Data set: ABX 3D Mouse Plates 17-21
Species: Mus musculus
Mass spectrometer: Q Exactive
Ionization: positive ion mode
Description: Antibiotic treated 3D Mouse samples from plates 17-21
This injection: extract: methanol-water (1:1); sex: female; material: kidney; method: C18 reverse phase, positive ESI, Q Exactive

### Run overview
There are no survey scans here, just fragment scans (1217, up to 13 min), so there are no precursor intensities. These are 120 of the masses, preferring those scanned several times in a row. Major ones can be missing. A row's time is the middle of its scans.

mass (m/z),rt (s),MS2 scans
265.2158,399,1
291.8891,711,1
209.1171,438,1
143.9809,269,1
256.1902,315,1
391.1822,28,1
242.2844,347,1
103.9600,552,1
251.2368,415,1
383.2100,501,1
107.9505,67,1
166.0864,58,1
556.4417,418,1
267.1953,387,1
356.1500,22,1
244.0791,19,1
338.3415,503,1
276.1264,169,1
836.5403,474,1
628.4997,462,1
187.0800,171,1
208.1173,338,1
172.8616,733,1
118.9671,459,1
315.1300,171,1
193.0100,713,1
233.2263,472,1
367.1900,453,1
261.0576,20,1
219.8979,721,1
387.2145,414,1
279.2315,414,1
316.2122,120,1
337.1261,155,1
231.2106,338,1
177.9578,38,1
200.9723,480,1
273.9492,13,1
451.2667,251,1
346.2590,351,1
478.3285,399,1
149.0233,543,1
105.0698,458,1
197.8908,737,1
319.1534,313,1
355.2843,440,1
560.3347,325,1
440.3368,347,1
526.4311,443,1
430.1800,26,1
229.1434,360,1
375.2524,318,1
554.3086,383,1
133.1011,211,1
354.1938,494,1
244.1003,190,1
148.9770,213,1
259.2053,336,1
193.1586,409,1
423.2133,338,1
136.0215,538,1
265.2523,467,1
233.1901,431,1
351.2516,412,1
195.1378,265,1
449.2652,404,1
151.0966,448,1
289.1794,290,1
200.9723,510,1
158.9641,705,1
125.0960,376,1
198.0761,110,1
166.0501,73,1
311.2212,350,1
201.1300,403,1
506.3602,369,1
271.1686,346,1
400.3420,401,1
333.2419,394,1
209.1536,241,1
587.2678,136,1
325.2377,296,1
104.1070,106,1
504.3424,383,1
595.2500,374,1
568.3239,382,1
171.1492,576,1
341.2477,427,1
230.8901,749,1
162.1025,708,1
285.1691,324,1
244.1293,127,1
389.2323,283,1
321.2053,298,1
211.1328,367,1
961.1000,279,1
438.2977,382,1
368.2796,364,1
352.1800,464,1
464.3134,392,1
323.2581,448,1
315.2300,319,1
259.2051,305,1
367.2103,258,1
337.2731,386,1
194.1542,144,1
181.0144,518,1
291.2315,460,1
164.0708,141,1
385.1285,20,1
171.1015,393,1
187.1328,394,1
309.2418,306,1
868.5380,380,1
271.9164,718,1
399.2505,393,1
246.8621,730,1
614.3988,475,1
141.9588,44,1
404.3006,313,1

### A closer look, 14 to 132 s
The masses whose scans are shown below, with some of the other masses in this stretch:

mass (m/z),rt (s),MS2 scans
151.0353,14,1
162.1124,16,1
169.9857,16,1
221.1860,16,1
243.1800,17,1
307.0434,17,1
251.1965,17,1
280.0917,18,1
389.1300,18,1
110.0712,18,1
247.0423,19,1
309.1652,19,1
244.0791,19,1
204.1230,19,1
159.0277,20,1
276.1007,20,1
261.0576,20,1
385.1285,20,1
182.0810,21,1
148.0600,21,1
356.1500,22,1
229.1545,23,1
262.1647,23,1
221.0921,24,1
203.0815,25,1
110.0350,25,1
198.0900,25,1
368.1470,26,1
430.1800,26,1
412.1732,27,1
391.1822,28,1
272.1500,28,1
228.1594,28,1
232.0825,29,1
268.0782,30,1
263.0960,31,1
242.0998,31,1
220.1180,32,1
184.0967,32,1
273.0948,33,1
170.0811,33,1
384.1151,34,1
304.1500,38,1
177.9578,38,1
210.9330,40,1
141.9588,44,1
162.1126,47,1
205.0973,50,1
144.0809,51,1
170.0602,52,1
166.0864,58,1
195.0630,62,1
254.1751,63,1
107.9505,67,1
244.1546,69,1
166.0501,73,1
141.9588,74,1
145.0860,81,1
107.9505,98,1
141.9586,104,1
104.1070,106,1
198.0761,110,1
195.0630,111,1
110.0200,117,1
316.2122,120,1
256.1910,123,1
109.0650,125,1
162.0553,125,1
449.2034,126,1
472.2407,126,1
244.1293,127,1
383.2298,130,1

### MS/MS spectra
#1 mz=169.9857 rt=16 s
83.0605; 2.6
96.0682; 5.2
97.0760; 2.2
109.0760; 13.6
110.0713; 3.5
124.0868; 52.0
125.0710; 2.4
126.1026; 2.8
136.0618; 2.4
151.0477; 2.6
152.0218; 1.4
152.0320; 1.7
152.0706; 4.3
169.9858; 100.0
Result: Reads as inorganic or metal-containing ion. A better scan would help confirm this. Confidence 0.78.

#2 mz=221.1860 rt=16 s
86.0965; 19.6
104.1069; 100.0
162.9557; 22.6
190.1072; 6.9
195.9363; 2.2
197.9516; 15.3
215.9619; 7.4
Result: Small ions: 104.1069 C5H14NO+, 86.0965 C5H12N+. Possible markers: 104.1069 (choline), 86.0965 (leucine or isoleucine immonium). Tentative formulas, best first: C10H25N2O3+, score 0.22.

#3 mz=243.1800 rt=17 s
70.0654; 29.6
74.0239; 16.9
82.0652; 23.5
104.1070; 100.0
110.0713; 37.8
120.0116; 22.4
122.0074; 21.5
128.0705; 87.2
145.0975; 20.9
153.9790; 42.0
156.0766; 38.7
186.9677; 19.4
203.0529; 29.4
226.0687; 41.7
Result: Small ions: 156.0766 C6H10N3O2+, 128.0705 C6H10NO2+, 110.0713 C5H8N3+, 104.1070 C5H14NO+, 70.0654 C4H8N+. Possible markers: 110.0713 (histidine immonium), 104.1070 (choline), 70.0654 (proline immonium).

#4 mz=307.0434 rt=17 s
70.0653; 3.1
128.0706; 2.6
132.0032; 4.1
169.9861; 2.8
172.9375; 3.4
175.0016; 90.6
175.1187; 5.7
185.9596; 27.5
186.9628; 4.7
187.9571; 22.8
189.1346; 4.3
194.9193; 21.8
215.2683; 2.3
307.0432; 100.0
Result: Losses from the precursor: C5H8O4 to 175.0016. Likely Inosine, O=c1nc[nH]c2c1ncn2C1OC(CO)C(O)C1O (C10H12N4O5, [M+K]+). Another ion of the same compound would help confirm this. Confidence 0.72.

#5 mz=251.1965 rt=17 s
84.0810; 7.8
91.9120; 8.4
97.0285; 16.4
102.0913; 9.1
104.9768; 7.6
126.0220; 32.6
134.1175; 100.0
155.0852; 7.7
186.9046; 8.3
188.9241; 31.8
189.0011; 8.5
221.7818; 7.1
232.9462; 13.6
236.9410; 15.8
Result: Composition C11H27N2O4+; not identified further. Confidence 0.94. Likely class: Carboxylic acids and derivatives. A better scan would help confirm this.
Possible structures for C11H23NO4 [M+NH4]+ (probability):
  tert-butyl N,N-bis(2-methoxyethyl)carbamate, COCCN(CCOC)C(=O)OC(C)(C)C: 0.25
  something else: 0.75

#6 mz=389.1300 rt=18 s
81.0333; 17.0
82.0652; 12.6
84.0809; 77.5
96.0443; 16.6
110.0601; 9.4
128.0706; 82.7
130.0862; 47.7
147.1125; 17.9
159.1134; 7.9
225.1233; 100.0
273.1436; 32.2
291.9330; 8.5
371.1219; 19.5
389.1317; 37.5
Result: Assigned ions: 225.1233 C11H17N2O3+, 128.0706 C6H10NO2+, 84.0809 C5H10N+. Ion C12H26N2O10P+, likely [M+H]+ of C12H25N2O10P; structure open. Confidence 0.83.

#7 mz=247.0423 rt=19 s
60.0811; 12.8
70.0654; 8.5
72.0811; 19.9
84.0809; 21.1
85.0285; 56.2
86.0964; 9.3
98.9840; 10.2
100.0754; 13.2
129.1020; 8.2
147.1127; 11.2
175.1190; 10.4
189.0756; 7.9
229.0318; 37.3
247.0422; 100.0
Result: Losses from the precursor: H2O to 229.0318. Small ions: 85.0285 C4H5O2+. Possible markers: 85.0285 (the acylcarnitine marker). Tentative formulas, best first: C5H15N2O5S2+, score 0.17.

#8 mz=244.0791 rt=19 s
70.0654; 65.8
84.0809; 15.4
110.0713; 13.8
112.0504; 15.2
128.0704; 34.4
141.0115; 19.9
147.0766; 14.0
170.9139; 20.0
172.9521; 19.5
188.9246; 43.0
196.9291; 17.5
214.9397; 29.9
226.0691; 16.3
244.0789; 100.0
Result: Losses from the precursor: H2O to 226.0691. Tentative composition C8H15NNaO6+. A better scan would help confirm this.

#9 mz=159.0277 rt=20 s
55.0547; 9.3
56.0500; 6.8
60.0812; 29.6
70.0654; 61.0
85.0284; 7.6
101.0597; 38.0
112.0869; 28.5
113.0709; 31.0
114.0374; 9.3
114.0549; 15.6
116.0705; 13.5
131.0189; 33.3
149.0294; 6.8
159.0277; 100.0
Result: Reads as inorganic or metal-containing ion. A better scan would help confirm this. Confidence 0.78.

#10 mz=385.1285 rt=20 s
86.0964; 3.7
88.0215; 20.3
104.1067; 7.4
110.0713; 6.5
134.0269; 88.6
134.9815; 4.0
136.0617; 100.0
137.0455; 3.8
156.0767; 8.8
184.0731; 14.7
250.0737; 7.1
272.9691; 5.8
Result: Characteristic ions: 136.0617 protonated adenine. Putatively S-adenosylhomocysteine (C14H20N6O5S, [M+H]+): Nc1ncnc2c1ncn2C1OC(CSCCC(N)C(=O)O)C(O)C1O

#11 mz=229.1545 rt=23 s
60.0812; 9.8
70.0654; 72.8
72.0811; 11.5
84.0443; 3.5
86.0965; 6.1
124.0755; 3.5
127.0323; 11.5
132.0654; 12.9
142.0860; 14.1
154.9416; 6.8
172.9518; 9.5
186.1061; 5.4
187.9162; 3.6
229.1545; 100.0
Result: Assigned product ions: 142.0860 C7H12NO2+, 132.0654 C5H10NO3+, 72.0811 C4H10N+, 70.0654 C4H8N+. Composition C11H21N2O3+; not identified further. Confidence 0.99.

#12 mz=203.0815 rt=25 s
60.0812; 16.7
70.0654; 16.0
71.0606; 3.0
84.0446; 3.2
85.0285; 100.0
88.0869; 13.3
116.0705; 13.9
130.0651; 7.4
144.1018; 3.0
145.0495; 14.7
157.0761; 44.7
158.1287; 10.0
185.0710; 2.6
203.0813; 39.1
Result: Fragment formulas: 157.0761 C10H9N2+, 130.0651 C9H8N+, 85.0285 C4H5O2+. Composition C11H11N2O2+; not identified further. Confidence 0.99.

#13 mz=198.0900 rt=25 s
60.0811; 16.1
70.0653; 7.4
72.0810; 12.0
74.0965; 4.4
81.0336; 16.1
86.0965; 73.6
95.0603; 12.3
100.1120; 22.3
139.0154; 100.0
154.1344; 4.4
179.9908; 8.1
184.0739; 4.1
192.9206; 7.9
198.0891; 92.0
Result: Peaks explained: 139.0154 C3H8O4P+, 86.0965 C5H12N+. Composition C6H17NO4P+; not identified further. Confidence 0.91.
Possible structures for C6H16NO4P [M+H]+ (probability):
  2-[hydroxy(methoxy)phosphoryl]oxyethyl-trimethylazanium, COP(=O)([O-])OCC[N+](C)(C)C: 0.17
  something else: 0.83

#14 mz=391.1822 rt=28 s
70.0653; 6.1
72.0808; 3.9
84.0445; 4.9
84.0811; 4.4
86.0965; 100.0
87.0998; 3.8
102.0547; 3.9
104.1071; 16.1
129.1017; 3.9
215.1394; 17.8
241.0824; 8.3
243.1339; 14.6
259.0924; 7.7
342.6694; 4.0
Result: Small ions: 104.1071 C5H14NO+, 86.0965 C5H12N+, 70.0653 C4H8N+. Possible markers: 104.1071 (choline), 86.0965 (leucine or isoleucine immonium). Tentative formulas, best first: C15H27N4O8+, score 0.42.

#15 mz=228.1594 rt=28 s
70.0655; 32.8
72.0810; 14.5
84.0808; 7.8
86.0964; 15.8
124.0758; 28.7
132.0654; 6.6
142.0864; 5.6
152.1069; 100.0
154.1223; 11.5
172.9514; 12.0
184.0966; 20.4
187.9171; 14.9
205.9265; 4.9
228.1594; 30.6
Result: Fragment formulas: 184.0966 C9H14NO3+, 152.1069 C9H14NO+, 124.0758 C7H10NO+, 86.0964 C5H12N+, 72.0810 C4H10N+, 70.0655 C4H8N+. Composition C12H22NO3+; not identified further. Confidence 0.93.

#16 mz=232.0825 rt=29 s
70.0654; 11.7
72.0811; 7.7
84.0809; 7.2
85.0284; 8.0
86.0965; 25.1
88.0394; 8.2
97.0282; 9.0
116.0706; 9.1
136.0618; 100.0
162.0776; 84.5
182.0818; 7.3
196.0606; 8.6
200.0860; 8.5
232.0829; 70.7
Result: Assigned ions: 162.0776 C7H8N5+, 136.0618 C5H6N5+, 97.0282 C5H5O2+, 88.0394 C3H6NO2+. Composition C10H10N5O2+; not identified further. Confidence 0.98.

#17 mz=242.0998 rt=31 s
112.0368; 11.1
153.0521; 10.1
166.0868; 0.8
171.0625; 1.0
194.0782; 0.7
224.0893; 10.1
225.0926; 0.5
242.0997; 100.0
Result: Fragment formulas: 224.0893 C9H15NNaO4+, 153.0521 C6H10NaO3+, 112.0368 C3H7NNaO2+. Putatively pantothenic acid (C9H17NO5, [M+Na]+): OCC(C)(C)C(O)C(=O)NCCC(=O)O

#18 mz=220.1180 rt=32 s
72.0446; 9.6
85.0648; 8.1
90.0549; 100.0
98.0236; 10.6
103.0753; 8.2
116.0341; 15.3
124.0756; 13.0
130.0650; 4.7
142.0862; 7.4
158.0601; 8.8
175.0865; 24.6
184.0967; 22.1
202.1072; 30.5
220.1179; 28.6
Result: Appears at about the same time as scan 17, and together they fit one molecule, C9H17NO5, as [M+Na]+ there and [M+H]+ here. Fragment formulas: 202.1072 C9H16NO4+, 184.0967 C9H14NO3+, 124.0756 C7H10NO+, 116.0341 C4H6NO3+, 98.0236 C4H4NO2+, 90.0549 C3H8NO2+. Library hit: pantothenic acid; C9H17NO5; [M+H]+; CC(C)(CO)C(O)C(=O)NCCC(=O)O.

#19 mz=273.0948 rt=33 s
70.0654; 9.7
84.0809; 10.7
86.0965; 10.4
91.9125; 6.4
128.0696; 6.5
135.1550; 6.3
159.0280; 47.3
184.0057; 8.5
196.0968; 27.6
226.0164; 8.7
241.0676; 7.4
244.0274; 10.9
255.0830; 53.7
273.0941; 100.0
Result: Losses from the precursor: CH4O to 241.0676. Small ions: 86.0965 C5H12N+, 84.0809 C5H10N+, 70.0654 C4H8N+. Possible markers: 86.0965 (leucine or isoleucine immonium), 84.0809 (lysine or pipecolate immonium), 70.0654 (proline immonium).

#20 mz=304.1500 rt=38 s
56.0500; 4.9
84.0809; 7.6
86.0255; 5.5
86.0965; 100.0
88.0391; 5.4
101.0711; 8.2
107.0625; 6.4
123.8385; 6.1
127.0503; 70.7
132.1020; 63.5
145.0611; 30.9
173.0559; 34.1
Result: Assigned product ions: 173.0559 C6H9N2O4+, 132.1020 C6H14NO2+, 127.0503 C5H7N2O2+, 86.0965 C5H12N+. Ion C12H22N3O6+, likely [M+H]+ of C12H21N3O6; structure open. Confidence 0.96.
Possible structures for C12H21N3O6 [M+H]+ (probability):
  Gly-Asp-Leu, CC(C)CC(NC(=O)C(CC(=O)O)NC(=O)CN)C(=O)O: 0.11
  Gly-Asp-Ile, CCC(C)C(NC(=O)C(CC(=O)O)NC(=O)CN)C(=O)O: 0.11
  something else: 0.78

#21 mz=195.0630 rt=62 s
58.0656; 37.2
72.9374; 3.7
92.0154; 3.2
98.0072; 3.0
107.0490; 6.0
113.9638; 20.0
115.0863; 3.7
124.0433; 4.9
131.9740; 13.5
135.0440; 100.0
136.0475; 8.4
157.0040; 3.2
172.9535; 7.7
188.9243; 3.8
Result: Small ions: 58.0656 C3H8N+.

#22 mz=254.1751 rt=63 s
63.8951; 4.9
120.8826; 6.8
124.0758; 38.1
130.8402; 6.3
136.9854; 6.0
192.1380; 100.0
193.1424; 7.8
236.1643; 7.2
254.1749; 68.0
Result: Assigned ions: 236.1643 C14H22NO2+, 192.1380 C12H18NO+, 124.0758 C7H10NO+. Ion C14H24NO3+, likely [M+H]+ of C14H23NO3; structure open. Confidence 0.85.

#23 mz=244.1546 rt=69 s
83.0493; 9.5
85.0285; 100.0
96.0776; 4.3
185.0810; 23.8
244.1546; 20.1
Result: Fragments: 185.0810 C9H13O4+, 85.0285 C4H5O2+, 83.0493 C5H7O+. Composition C12H22NO4+; not identified further. Confidence 1.00.

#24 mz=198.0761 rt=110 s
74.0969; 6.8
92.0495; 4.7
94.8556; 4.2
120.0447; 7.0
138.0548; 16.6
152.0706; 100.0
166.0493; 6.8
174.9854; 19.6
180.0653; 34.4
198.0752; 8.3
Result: Assigned ions: 180.0653 C9H10NO3+, 166.0493 C8H8NO3+, 152.0706 C8H10NO2+, 138.0548 C7H8NO2+, 120.0447 C7H6NO+, 92.0495 C6H6N+. Ion C9H12NO4+, likely [M+H]+ of C9H11NO4; structure open. Confidence 0.93.

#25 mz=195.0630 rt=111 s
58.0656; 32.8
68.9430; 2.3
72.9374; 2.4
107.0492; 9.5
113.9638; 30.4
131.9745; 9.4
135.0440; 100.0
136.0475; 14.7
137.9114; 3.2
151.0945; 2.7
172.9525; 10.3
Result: Small ions: 58.0656 C3H8N+.

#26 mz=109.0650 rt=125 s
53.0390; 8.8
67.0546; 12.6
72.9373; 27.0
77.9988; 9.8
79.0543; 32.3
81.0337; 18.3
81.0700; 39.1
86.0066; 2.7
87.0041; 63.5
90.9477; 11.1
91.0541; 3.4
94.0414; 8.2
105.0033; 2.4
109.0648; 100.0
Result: Losses from the precursor: CO to 81.0700, C2H4 to 81.0337, CH2O to 79.0543, C2H2O to 67.0546. Assigned product ions: 81.0700 C6H9+, 81.0337 C5H5O+, 79.0543 C6H7+, 67.0546 C5H7+. Ion C7H9O+, likely [M+H]+ of C7H8O; structure open. Confidence 0.94.
Possible structures for C7H8O [M+H]+ (probability):
  2-Allylfuran, C=CCc1ccco1: 0.06
  3-prop-2-enylfuran, C=CCc1ccoc1: 0.04
  something else: 0.90

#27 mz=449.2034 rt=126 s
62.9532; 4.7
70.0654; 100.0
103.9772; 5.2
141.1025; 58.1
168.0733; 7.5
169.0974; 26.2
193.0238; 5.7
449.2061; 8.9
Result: Peaks explained: 169.0974 C8H13N2O2+, 141.1025 C7H13N2O+, 70.0654 C4H8N+. Ion C21H29N4O7+, likely [M+H]+ of C21H28N4O7; structure open. Confidence 0.98.
Possible structures for C21H28N4O7 [M+H]+ (probability):
  CC(NC(=O)C1CCCN1)C(=O)NC(CC(=O)O)C(=O)NC(Cc1ccccc1)C(=O)O (in silico): 0.15
  CC(N)C(=O)N1CCCC1C(=O)NC(CC(=O)O)C(=O)NC(Cc1ccccc1)C(=O)O (in silico): 0.09
  something else: 0.76

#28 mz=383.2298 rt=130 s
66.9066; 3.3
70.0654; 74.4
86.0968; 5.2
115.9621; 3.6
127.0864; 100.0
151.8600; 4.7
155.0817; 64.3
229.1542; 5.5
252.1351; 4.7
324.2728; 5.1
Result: Assigned ions: 229.1542 C11H21N2O3+, 155.0817 C7H11N2O2+, 127.0864 C6H11N2O+, 70.0654 C4H8N+. Ion C18H31N4O5+, likely [M+H]+ of C18H30N4O5; structure open. Confidence 1.00.
Possible structures for C18H30N4O5 [M+H]+ (probability):
  CC(C)CC(NC(=O)C1CCCN1C(=O)C1CCCN1C(=O)CN)C(=O)O (in silico): 0.10
  CCC(C)C(NC(=O)C1CCCN1C(=O)C1CCCN1C(=O)CN)C(=O)O (in silico): 0.06
  something else: 0.84

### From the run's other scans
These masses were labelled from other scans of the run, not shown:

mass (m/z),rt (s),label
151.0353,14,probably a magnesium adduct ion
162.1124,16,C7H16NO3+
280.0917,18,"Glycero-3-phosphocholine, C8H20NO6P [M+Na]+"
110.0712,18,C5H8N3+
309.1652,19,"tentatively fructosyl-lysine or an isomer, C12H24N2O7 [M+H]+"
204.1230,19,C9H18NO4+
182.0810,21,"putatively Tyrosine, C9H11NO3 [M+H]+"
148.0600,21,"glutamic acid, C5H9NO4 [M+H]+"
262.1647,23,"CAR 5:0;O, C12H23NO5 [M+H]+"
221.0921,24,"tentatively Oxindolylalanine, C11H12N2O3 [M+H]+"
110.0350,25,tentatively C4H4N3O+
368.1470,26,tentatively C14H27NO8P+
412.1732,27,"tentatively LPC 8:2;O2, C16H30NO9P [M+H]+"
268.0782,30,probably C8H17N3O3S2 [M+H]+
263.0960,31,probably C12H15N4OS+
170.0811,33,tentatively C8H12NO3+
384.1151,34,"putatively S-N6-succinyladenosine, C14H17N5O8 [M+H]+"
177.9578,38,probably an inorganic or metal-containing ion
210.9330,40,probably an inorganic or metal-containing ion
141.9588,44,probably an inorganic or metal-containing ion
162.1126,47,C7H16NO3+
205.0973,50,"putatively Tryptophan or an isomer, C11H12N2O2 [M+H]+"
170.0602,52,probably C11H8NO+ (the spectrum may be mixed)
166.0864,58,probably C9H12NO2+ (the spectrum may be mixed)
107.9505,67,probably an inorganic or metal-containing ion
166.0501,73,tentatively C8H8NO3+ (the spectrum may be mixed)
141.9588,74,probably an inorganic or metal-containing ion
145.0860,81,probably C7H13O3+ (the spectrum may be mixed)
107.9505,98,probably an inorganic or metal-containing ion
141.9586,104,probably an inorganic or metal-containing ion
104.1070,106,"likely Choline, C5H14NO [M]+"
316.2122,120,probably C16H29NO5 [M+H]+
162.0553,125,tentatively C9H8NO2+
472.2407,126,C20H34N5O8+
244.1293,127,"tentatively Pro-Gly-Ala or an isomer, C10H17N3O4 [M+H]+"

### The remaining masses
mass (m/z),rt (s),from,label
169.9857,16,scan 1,probably an inorganic or metal-containing ion
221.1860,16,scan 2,unknown
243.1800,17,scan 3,unknown
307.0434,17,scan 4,"likely Inosine, C10H12N4O5 [M+K]+"
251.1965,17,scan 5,probably C11H27N2O4+
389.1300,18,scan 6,probably C12H25N2O10P [M+H]+
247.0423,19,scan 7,unknown
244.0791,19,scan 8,tentatively C8H15NNaO6+
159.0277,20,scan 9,probably an inorganic or metal-containing ion
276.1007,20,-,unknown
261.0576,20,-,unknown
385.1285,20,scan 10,"putatively S-adenosylhomocysteine, C14H20N6O5S [M+H]+"
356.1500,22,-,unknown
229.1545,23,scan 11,C11H21N2O3+
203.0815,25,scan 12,C11H11N2O2+
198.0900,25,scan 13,C6H17NO4P+
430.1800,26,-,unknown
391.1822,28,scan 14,unknown
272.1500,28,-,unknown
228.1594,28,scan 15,C12H22NO3+
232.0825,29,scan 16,C10H10N5O2+
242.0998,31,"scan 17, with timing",probably [M+Na]+ of the molecule that gives 220.1180 (putatively pantothenic acid)
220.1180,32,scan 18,"putatively pantothenic acid, C9H17NO5 [M+H]+"
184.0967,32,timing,probably [M+H-2H2O]+ of the molecule that gives 220.1180 (putatively pantothenic acid)
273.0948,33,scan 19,unknown
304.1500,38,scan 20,probably C12H21N3O6 [M+H]+
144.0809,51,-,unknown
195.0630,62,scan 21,unknown
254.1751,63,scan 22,probably C14H23NO3 [M+H]+
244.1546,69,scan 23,C12H22NO4+
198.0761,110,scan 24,probably C9H11NO4 [M+H]+
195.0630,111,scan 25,unknown
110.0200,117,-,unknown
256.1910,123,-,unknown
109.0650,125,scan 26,probably C7H8O [M+H]+
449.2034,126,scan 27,probably C21H28N4O7 [M+H]+
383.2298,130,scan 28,probably C18H30N4O5 [M+H]+

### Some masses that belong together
- At 32 s, 3 masses probably come from one molecule, putatively pantothenic acid (C9H17NO5): 220.1180 [M+H]+, 242.0998 [M+Na]+ and 184.0967 [M+H-2H2O]+.